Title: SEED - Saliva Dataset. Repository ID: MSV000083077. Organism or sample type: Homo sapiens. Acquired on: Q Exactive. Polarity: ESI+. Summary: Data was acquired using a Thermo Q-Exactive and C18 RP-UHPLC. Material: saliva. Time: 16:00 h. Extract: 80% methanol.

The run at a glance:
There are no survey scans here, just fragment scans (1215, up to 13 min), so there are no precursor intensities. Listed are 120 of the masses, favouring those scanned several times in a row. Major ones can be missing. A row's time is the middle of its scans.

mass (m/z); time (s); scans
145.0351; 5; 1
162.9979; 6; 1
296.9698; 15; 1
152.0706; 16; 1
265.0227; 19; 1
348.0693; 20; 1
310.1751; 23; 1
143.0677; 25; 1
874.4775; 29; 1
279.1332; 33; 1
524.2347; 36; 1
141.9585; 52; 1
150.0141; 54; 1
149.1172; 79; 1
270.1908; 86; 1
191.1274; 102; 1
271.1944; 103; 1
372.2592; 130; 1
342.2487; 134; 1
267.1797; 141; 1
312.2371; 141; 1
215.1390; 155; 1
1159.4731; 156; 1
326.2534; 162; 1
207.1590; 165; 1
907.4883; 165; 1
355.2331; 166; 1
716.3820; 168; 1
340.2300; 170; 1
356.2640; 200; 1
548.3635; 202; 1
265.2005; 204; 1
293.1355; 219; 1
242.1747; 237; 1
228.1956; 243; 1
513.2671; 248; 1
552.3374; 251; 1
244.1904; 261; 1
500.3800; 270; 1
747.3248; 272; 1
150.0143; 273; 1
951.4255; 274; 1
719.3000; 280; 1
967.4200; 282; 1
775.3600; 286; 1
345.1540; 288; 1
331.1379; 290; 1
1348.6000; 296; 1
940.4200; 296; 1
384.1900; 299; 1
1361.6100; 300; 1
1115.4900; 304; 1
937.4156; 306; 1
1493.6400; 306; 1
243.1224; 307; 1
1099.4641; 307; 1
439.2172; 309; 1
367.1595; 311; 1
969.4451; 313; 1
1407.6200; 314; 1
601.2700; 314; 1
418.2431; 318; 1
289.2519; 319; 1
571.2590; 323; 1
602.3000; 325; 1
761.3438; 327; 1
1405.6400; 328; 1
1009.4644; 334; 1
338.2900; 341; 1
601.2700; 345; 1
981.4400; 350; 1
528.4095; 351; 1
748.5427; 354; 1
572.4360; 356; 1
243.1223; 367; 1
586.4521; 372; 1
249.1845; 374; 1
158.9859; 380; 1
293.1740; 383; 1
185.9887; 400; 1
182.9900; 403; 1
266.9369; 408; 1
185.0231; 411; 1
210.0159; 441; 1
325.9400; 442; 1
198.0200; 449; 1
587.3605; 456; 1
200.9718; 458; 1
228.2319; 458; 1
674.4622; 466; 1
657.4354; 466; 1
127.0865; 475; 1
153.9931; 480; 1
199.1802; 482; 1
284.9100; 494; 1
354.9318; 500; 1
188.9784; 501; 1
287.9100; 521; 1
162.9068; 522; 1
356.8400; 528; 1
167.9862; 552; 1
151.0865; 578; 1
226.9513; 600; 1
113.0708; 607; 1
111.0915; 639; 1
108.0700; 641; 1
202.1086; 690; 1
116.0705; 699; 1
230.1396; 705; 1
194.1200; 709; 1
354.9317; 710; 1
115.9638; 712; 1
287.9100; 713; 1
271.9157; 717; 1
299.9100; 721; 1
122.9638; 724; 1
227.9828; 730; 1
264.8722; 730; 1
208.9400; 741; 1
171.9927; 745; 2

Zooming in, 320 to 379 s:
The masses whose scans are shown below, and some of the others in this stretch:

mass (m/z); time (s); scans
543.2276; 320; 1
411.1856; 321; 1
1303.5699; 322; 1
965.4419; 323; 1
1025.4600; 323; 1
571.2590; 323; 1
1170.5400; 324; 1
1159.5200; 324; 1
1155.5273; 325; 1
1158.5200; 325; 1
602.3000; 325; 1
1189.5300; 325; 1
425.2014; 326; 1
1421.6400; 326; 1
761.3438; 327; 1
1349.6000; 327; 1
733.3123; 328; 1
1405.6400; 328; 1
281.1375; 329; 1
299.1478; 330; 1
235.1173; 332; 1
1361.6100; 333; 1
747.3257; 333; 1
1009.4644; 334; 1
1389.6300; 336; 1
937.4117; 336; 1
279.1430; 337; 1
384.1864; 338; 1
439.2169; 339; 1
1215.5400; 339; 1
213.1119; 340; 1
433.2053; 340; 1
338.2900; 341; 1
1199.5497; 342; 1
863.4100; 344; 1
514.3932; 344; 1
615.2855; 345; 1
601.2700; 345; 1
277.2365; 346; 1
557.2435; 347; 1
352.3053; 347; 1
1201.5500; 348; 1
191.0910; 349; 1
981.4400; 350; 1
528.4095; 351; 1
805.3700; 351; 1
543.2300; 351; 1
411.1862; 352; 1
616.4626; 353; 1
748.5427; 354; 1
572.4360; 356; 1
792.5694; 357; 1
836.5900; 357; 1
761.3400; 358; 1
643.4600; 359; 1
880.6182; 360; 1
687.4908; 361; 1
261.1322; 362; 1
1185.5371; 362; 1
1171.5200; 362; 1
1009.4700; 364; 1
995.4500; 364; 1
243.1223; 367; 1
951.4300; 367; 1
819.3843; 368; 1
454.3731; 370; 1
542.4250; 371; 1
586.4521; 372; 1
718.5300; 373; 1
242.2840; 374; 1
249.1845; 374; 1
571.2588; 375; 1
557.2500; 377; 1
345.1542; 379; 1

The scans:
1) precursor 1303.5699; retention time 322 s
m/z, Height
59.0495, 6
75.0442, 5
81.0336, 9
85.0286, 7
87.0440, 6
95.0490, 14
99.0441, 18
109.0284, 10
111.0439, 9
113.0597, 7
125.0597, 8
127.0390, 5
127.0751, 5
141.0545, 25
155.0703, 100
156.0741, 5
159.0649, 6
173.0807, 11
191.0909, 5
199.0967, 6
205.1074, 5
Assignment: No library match. No confident formula. By mass alone: 155.0703 C8H11O3+, 141.0545 C7H9O3+, 125.0597 C7H9O2+, 113.0597 C6H9O2+, 111.0439 C6H7O2+, 109.0284 C6H5O2+, 99.0441 C5H7O2+, 95.0490 C6H7O+, 87.0440 C4H7O2+, 85.0286 C4H5O2+, 81.0336 C5H5O+, 59.0495 C3H7O+.

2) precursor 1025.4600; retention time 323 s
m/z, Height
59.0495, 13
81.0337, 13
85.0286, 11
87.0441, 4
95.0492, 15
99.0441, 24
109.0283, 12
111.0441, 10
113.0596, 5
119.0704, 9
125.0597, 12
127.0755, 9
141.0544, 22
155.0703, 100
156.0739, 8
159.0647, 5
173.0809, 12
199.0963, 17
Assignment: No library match. No confident formula. By mass alone: 155.0703 C8H11O3+, 127.0755 C7H11O2+, 125.0597 C7H9O2+, 119.0704 C5H11O3+, 111.0441 C6H7O2+, 109.0283 C6H5O2+, 99.0441 C5H7O2+, 95.0492 C6H7O+, 85.0286 C4H5O2+, 81.0337 C5H5O+, 59.0495 C3H7O+.

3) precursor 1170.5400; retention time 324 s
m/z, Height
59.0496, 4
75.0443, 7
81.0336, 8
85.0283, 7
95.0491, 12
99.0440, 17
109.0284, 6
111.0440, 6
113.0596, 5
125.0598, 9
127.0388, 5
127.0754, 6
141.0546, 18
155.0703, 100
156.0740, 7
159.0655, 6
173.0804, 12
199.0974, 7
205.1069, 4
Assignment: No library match. No confident formula. By mass alone: 155.0703 C8H11O3+, 141.0546 C7H9O3+, 127.0754 C7H11O2+, 127.0388 C6H7O3+, 125.0598 C7H9O2+, 113.0596 C6H9O2+, 111.0440 C6H7O2+, 109.0284 C6H5O2+, 99.0440 C5H7O2+, 95.0491 C6H7O+, 85.0283 C4H5O2+, 81.0336 C5H5O+, 75.0443 C3H7O2+.

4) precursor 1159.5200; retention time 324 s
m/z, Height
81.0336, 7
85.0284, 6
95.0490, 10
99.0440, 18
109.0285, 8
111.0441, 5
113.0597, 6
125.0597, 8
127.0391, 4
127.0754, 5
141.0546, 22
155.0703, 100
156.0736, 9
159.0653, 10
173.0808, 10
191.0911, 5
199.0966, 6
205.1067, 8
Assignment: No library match. No confident formula. By mass alone: 155.0703 C8H11O3+, 141.0546 C7H9O3+, 127.0754 C7H11O2+, 125.0597 C7H9O2+, 113.0597 C6H9O2+, 111.0441 C6H7O2+, 109.0285 C6H5O2+, 99.0440 C5H7O2+, 85.0284 C4H5O2+, 81.0336 C5H5O+.

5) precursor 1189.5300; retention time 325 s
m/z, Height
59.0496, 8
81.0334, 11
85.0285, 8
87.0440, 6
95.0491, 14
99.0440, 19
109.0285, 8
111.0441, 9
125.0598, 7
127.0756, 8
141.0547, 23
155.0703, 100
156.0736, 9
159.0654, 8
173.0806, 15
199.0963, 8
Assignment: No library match. No confident formula. By mass alone: 155.0703 C8H11O3+, 141.0547 C7H9O3+, 127.0756 C7H11O2+, 125.0598 C7H9O2+, 111.0441 C6H7O2+, 109.0285 C6H5O2+, 99.0440 C5H7O2+, 95.0491 C6H7O+, 87.0440 C4H7O2+, 85.0285 C4H5O2+, 81.0334 C5H5O+, 59.0496 C3H7O+.

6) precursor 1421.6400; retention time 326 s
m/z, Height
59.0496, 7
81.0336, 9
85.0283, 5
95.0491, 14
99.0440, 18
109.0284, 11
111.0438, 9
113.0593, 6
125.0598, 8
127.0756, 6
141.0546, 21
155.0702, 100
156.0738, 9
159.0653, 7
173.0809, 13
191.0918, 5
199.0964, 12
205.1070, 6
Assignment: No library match. No confident formula. By mass alone: 155.0702 C8H11O3+, 141.0546 C7H9O3+, 127.0756 C7H11O2+, 125.0598 C7H9O2+, 109.0284 C6H5O2+, 99.0440 C5H7O2+, 95.0491 C6H7O+, 81.0336 C5H5O+, 59.0496 C3H7O+.

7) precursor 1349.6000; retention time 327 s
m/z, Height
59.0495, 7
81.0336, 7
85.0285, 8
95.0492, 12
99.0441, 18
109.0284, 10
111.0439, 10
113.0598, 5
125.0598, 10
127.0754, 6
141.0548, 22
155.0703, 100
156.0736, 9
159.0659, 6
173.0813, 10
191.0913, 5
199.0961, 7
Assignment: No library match. No confident formula. By mass alone: 155.0703 C8H11O3+, 141.0548 C7H9O3+, 127.0754 C7H11O2+, 125.0598 C7H9O2+, 111.0439 C6H7O2+, 109.0284 C6H5O2+, 99.0441 C5H7O2+, 95.0492 C6H7O+, 85.0285 C4H5O2+, 81.0336 C5H5O+, 59.0495 C3H7O+.

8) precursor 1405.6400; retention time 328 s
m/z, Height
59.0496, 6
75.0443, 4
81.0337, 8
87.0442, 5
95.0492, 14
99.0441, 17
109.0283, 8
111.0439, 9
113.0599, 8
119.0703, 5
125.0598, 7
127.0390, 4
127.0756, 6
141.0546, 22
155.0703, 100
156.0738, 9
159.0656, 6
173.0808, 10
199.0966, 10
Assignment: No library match. No confident formula. By mass alone: 155.0703 C8H11O3+, 141.0546 C7H9O3+, 127.0756 C7H11O2+, 125.0598 C7H9O2+, 113.0599 C6H9O2+, 109.0283 C6H5O2+, 99.0441 C5H7O2+, 95.0492 C6H7O+, 81.0337 C5H5O+, 59.0496 C3H7O+.

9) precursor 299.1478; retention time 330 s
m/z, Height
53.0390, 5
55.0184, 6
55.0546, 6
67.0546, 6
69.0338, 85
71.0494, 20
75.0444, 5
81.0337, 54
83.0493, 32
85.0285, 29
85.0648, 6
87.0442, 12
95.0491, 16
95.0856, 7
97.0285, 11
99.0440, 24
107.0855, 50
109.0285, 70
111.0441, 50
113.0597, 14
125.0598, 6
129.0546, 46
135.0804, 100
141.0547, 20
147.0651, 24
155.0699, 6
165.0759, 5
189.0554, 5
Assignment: Ion formula probably C15H23O6+. (p = 0.74).
Peaks:
  53.0390 C4H5+
  55.0184 C3H3O+
  55.0546 C4H7+
  67.0546 C5H7+
  69.0338 C4H5O+
  71.0494 C4H7O+
  75.0444 C3H7O2+
  81.0337 C5H5O+
  83.0493 C5H7O+
  85.0285 C4H5O2+
  85.0648 C5H9O+
  87.0442 C4H7O2+
  95.0491 C6H7O+
  95.0856 C7H11+
  97.0285 C5H5O2+
  99.0440 C5H7O2+
  107.0855 C8H11+
  109.0285 C6H5O2+
  111.0441 C6H7O2+
  113.0597 C6H9O2+
  125.0598 C7H9O2+
  129.0546 C6H9O3+
  135.0804 C9H11O+
  141.0547 C7H9O3+
  147.0651 C6H11O4+
  155.0699 C8H11O3+
  165.0759 C6H13O5+

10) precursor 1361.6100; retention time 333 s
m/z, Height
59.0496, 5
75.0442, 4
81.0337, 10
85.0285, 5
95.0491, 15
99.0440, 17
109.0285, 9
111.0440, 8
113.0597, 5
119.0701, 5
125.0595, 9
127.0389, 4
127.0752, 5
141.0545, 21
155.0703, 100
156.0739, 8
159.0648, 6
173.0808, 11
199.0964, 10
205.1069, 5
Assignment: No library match. No confident formula. By mass alone: 155.0703 C8H11O3+, 141.0545 C7H9O3+, 111.0440 C6H7O2+, 109.0285 C6H5O2+, 99.0440 C5H7O2+, 95.0491 C6H7O+, 85.0285 C4H5O2+, 81.0337 C5H5O+, 59.0496 C3H7O+.

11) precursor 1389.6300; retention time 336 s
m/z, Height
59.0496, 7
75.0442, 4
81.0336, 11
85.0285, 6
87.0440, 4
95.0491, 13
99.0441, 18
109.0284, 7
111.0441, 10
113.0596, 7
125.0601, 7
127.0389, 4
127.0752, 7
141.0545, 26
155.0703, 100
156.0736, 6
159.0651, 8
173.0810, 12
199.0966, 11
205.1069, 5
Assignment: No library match. No confident formula. By mass alone: 155.0703 C8H11O3+, 141.0545 C7H9O3+, 127.0752 C7H11O2+, 125.0601 C7H9O2+, 111.0441 C6H7O2+, 109.0284 C6H5O2+, 99.0441 C5H7O2+, 95.0491 C6H7O+, 85.0285 C4H5O2+, 81.0336 C5H5O+, 59.0496 C3H7O+.

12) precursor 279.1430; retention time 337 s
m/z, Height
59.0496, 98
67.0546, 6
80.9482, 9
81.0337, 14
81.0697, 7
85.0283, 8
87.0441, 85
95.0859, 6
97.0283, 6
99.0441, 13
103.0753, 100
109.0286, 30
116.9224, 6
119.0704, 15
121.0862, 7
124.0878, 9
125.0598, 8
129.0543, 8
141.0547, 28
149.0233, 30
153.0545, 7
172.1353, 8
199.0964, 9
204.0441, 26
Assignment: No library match. Formula candidates: C12H23O7+, score 0.74. If right, neutral C12H22O7, [M+H]+. Assuming C12H23O7+: peaks explained: 199.0964 C10H15O4+, 153.0545 C8H9O3+, 149.0233 C8H5O3+, 141.0547 C7H9O3+, 129.0543 C6H9O3+, 125.0598 C7H9O2+, 121.0862 C5H13O3+, 119.0704 C5H11O3+, 109.0286 C6H5O2+, 103.0753 C5H11O2+, 99.0441 C5H7O2+, 97.0283 C5H5O2+, 95.0859 C7H11+, 87.0441 C4H7O2+, 85.0283 C4H5O2+, 81.0697 C6H9+, 81.0337 C5H5O+, 67.0546 C5H7+, 59.0496 C3H7O+.

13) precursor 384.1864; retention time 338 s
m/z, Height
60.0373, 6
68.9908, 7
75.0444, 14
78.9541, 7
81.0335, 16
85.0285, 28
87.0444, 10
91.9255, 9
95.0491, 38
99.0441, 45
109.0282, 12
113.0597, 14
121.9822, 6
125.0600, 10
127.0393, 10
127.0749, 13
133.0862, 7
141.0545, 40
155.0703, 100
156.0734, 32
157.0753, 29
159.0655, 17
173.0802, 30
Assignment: Likely formula C15H26O10 ([M+NH4]+, ion C15H30NO10+). (p = 0.84).
Peaks:
  75.0444 C3H7O2+
  81.0335 C5H5O+
  85.0285 C4H5O2+
  87.0444 C4H7O2+
  95.0491 C6H7O+
  99.0441 C5H7O2+
  109.0282 C6H5O2+
  113.0597 C6H9O2+
  125.0600 C7H9O2+
  127.0393 C6H7O3+
  127.0749 C7H11O2+
  133.0862 C6H13O3+
  141.0545 C7H9O3+
  155.0703 C8H11O3+
  159.0655 C7H11O4+
  173.0802 C8H13O4+

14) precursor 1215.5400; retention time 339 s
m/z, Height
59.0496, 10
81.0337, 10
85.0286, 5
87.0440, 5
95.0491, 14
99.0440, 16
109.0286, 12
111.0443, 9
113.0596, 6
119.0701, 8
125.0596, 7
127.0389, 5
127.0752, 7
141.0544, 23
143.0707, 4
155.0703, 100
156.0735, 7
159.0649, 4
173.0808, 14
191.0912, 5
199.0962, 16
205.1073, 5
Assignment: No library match. No confident formula. By mass alone: 155.0703 C8H11O3+, 127.0752 C7H11O2+, 127.0389 C6H7O3+, 125.0596 C7H9O2+, 119.0701 C5H11O3+, 113.0596 C6H9O2+, 111.0443 C6H7O2+, 109.0286 C6H5O2+, 99.0440 C5H7O2+, 95.0491 C6H7O+, 85.0286 C4H5O2+, 81.0337 C5H5O+, 59.0496 C3H7O+.

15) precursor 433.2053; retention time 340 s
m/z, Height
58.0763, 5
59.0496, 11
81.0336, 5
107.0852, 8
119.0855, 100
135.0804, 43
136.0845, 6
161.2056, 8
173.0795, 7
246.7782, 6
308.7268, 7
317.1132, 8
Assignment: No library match. No confident formula. By mass alone: 135.0804 C9H11O+, 119.0855 C9H11+, 107.0852 C8H11+, 81.0336 C5H5O+, 59.0496 C3H7O+.

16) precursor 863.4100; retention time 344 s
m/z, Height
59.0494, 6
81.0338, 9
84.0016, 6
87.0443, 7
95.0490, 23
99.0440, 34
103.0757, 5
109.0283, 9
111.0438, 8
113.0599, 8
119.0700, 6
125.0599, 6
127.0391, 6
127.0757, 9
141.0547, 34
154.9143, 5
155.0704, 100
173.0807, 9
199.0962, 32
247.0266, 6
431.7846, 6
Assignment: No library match. No confident formula. By mass alone: 155.0704 C8H11O3+, 141.0547 C7H9O3+, 127.0757 C7H11O2+, 127.0391 C6H7O3+, 125.0599 C7H9O2+, 119.0700 C5H11O3+, 113.0599 C6H9O2+, 109.0283 C6H5O2+, 99.0440 C5H7O2+, 87.0443 C4H7O2+, 81.0338 C5H5O+, 59.0494 C3H7O+.

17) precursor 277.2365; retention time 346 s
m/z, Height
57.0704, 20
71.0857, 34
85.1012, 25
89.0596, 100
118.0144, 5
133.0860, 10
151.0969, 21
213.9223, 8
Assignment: Tentatively 2-[2-(2-nonoxyethoxy)ethoxy]ethanol, CCCCCCCCCOCCOCCOCCO (C15H32O4, [M+H]+). (p = 0.63). Likely class: Organooxygen compounds.
Ranked candidates for C15H32O4 [M+H]+:
  2-[2-(2-nonoxyethoxy)ethoxy]ethanol, CCCCCCCCCOCCOCCOCCO 0.63
  other 0.37
Peaks:
  57.0704 C4H9+
  71.0857 C5H11+
  85.1012 C6H13+
  151.0969 C6H15O4+

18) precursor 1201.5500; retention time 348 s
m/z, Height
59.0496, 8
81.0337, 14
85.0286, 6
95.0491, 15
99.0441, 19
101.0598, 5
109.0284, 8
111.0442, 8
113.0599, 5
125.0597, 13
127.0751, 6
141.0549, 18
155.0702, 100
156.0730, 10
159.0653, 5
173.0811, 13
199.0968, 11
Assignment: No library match. No confident formula. By mass alone: 155.0702 C8H11O3+, 141.0549 C7H9O3+, 125.0597 C7H9O2+, 113.0599 C6H9O2+, 111.0442 C6H7O2+, 109.0284 C6H5O2+, 99.0441 C5H7O2+, 95.0491 C6H7O+, 85.0286 C4H5O2+, 81.0337 C5H5O+, 59.0496 C3H7O+.

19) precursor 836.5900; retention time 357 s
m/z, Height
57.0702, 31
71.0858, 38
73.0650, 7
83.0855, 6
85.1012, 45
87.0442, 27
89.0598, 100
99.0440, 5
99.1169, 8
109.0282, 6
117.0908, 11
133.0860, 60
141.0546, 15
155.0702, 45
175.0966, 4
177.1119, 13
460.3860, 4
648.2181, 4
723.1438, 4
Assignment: Likely formula C40H82O16 ([M+NH4]+, ion C40H86NO16+). (p = 0.90). Likely class: Organooxygen compounds.
Ranked candidates for C40H82O16 [M+NH4]+:
  CCCCCCCCCCOCCOCCOCCOCCOCCOCCOCCOCCOCCOCCOCCOCCOCCOCCOCCO 0.48
  other 0.52
Peaks:
  57.0702 C4H9+
  71.0858 C5H11+
  73.0650 C4H9O+
  83.0855 C6H11+
  85.1012 C6H13+
  87.0442 C4H7O2+
  89.0598 C4H9O2+
  99.0440 C5H7O2+
  99.1169 C7H15+
  109.0282 C6H5O2+
  117.0908 C6H13O2+
  133.0860 C6H13O3+
  141.0546 C7H9O3+
  155.0702 C8H11O3+
  175.0966 C8H15O4+
  177.1119 C8H17O4+

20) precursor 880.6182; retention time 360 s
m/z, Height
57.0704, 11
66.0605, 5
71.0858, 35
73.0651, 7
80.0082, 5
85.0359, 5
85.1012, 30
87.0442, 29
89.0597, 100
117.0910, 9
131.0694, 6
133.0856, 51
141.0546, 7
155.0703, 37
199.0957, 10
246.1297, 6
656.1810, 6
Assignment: Likely formula C42H86O17 ([M+NH4]+, ion C42H90NO17+). (p = 0.76).
Ranked candidates for C42H86O17 [M+NH4]+:
  CCCCCCCCCCOCCOCCOCCOCCOCCOCCOCCOCCOCCOCCOCCOCCOCCOCCOCCOCCO 0.47
  other 0.53
Peaks:
  57.0704 C4H9+
  71.0858 C5H11+
  73.0651 C4H9O+
  85.1012 C6H13+
  87.0442 C4H7O2+
  89.0597 C4H9O2+
  117.0910 C6H13O2+
  131.0694 C6H11O3+
  133.0856 C6H13O3+
  141.0546 C7H9O3+
  155.0703 C8H11O3+
  199.0957 C10H15O4+

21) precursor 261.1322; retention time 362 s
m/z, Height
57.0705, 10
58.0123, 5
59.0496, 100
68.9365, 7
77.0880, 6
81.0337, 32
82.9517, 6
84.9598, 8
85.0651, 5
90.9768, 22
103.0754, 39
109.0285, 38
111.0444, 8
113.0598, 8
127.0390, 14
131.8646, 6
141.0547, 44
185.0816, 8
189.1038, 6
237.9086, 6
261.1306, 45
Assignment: Ion formula probably C12H21O6+. (p = 0.72).
Peaks:
  57.0705 C4H9+
  59.0496 C3H7O+
  81.0337 C5H5O+
  85.0651 C5H9O+
  103.0754 C5H11O2+
  109.0285 C6H5O2+
  111.0444 C6H7O2+
  113.0598 C6H9O2+
  127.0390 C6H7O3+
  141.0547 C7H9O3+
  185.0816 C9H13O4+
  261.1306 C12H21O6+ (precursor)

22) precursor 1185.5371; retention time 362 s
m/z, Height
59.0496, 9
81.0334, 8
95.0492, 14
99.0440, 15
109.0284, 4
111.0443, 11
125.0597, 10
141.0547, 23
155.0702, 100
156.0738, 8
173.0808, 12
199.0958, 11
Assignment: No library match. No confident formula. By mass alone: 155.0702 C8H11O3+, 141.0547 C7H9O3+, 125.0597 C7H9O2+, 111.0443 C6H7O2+, 99.0440 C5H7O2+, 95.0492 C6H7O+, 81.0334 C5H5O+, 59.0496 C3H7O+.

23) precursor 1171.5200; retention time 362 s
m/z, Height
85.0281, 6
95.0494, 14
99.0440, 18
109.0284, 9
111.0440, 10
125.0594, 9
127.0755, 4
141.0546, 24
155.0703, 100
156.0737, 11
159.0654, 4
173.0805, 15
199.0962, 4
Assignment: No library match. No confident formula. By mass alone: 155.0703 C8H11O3+, 141.0546 C7H9O3+, 111.0440 C6H7O2+, 109.0284 C6H5O2+, 99.0440 C5H7O2+, 95.0494 C6H7O+, 85.0281 C4H5O2+.

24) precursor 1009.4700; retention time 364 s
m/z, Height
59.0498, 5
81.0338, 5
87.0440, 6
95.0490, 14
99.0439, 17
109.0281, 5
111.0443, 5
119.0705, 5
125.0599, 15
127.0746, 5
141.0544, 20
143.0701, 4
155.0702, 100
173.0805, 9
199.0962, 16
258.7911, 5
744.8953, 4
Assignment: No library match. No confident formula. By mass alone: 155.0702 C8H11O3+, 125.0599 C7H9O2+, 119.0705 C5H11O3+, 111.0443 C6H7O2+, 87.0440 C4H7O2+.

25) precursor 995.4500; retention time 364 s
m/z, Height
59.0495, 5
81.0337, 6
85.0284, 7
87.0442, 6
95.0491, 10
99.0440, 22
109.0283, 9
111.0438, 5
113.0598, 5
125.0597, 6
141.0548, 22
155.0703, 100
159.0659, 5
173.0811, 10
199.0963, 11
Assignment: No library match. No confident formula. By mass alone: 155.0703 C8H11O3+, 141.0548 C7H9O3+, 125.0597 C7H9O2+, 109.0283 C6H5O2+, 99.0440 C5H7O2+, 95.0491 C6H7O+, 87.0442 C4H7O2+, 85.0284 C4H5O2+, 81.0337 C5H5O+.

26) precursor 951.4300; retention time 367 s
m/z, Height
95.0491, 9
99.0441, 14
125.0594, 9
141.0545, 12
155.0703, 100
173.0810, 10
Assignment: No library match. No confident formula. By mass alone: 155.0703 C8H11O3+, 99.0441 C5H7O2+, 95.0491 C6H7O+.

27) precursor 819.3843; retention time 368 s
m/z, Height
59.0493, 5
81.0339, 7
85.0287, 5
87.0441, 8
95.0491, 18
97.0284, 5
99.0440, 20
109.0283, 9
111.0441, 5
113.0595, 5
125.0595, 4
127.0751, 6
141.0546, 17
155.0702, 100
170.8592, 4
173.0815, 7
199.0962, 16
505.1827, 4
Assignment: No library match. No confident formula. By mass alone: 155.0702 C8H11O3+, 141.0546 C7H9O3+, 111.0441 C6H7O2+, 109.0283 C6H5O2+, 99.0440 C5H7O2+, 95.0491 C6H7O+, 87.0441 C4H7O2+, 85.0287 C4H5O2+, 81.0339 C5H5O+.

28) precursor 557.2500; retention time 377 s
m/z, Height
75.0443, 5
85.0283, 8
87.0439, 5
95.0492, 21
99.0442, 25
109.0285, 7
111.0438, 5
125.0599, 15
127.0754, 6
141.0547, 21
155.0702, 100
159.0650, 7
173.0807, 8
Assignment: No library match. Formula candidates: C32H38NaO7+, score 0.19. By mass alone: 155.0702 C8H11O3+, 141.0547 C7H9O3+, 127.0754 C7H11O2+, 125.0599 C7H9O2+, 109.0285 C6H5O2+, 99.0442 C5H7O2+, 95.0492 C6H7O+, 87.0439 C4H7O2+, 85.0283 C4H5O2+, 75.0443 C3H7O2+.

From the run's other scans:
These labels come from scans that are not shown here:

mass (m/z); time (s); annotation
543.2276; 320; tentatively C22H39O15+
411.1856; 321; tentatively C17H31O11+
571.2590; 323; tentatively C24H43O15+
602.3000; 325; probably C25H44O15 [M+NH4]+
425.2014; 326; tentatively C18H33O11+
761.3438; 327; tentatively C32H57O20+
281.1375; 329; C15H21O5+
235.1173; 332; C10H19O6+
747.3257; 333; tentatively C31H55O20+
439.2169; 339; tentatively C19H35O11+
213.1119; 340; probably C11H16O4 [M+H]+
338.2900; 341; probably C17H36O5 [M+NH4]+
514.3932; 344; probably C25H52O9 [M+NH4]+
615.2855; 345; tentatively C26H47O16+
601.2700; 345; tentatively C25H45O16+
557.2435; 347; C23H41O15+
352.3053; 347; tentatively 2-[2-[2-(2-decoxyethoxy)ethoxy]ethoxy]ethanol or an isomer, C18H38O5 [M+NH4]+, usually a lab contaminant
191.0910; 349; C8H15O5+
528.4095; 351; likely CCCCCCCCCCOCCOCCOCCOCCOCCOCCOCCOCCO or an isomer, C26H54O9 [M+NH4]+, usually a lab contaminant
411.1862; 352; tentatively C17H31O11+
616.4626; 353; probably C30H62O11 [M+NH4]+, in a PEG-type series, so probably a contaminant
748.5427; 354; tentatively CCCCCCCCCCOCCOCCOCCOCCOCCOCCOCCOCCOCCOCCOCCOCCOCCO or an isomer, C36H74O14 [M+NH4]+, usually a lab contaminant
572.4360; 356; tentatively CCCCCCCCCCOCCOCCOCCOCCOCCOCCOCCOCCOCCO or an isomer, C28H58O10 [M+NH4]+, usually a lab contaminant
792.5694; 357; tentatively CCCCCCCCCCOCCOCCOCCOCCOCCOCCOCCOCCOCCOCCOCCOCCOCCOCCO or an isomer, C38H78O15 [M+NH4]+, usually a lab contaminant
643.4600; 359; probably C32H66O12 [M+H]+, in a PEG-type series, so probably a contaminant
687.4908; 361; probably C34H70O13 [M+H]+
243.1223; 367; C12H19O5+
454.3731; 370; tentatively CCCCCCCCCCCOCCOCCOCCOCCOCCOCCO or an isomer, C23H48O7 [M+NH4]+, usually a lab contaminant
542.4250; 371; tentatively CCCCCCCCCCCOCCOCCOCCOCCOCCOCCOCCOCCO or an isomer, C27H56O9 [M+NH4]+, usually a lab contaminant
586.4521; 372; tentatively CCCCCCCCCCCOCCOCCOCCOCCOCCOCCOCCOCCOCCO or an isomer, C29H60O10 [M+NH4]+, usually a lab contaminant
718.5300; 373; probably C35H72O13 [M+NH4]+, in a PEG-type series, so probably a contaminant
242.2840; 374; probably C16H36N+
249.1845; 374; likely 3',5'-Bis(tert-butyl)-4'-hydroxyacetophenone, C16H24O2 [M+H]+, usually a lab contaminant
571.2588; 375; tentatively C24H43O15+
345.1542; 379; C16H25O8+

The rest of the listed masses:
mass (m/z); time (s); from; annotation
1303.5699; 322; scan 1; unassigned
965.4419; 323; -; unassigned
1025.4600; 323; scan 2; unassigned
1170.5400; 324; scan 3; unassigned
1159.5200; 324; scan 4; unassigned
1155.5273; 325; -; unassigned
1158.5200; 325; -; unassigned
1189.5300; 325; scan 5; unassigned
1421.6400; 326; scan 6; unassigned
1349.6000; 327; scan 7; unassigned
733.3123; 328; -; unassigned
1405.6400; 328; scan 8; unassigned
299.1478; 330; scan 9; tentatively C15H23O6+
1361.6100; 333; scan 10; unassigned
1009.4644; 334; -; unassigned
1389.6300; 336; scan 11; unassigned
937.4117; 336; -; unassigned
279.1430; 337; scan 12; unassigned
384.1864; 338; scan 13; probably C15H26O10 [M+NH4]+
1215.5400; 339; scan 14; unassigned
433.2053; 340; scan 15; unassigned
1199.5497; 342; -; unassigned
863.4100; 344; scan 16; unassigned
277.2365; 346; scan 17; tentatively 2-[2-(2-nonoxyethoxy)ethoxy]ethanol, C15H32O4 [M+H]+, usually a lab contaminant
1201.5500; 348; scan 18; unassigned
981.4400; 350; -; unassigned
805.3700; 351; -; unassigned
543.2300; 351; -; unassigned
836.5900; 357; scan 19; probably C40H82O16 [M+NH4]+
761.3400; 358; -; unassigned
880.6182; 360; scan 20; probably C42H86O17 [M+NH4]+
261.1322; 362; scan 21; tentatively C12H21O6+
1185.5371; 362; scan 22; unassigned
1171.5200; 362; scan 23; unassigned
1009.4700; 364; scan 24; unassigned
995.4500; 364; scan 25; unassigned
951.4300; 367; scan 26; unassigned
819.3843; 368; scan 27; unassigned
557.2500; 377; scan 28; unassigned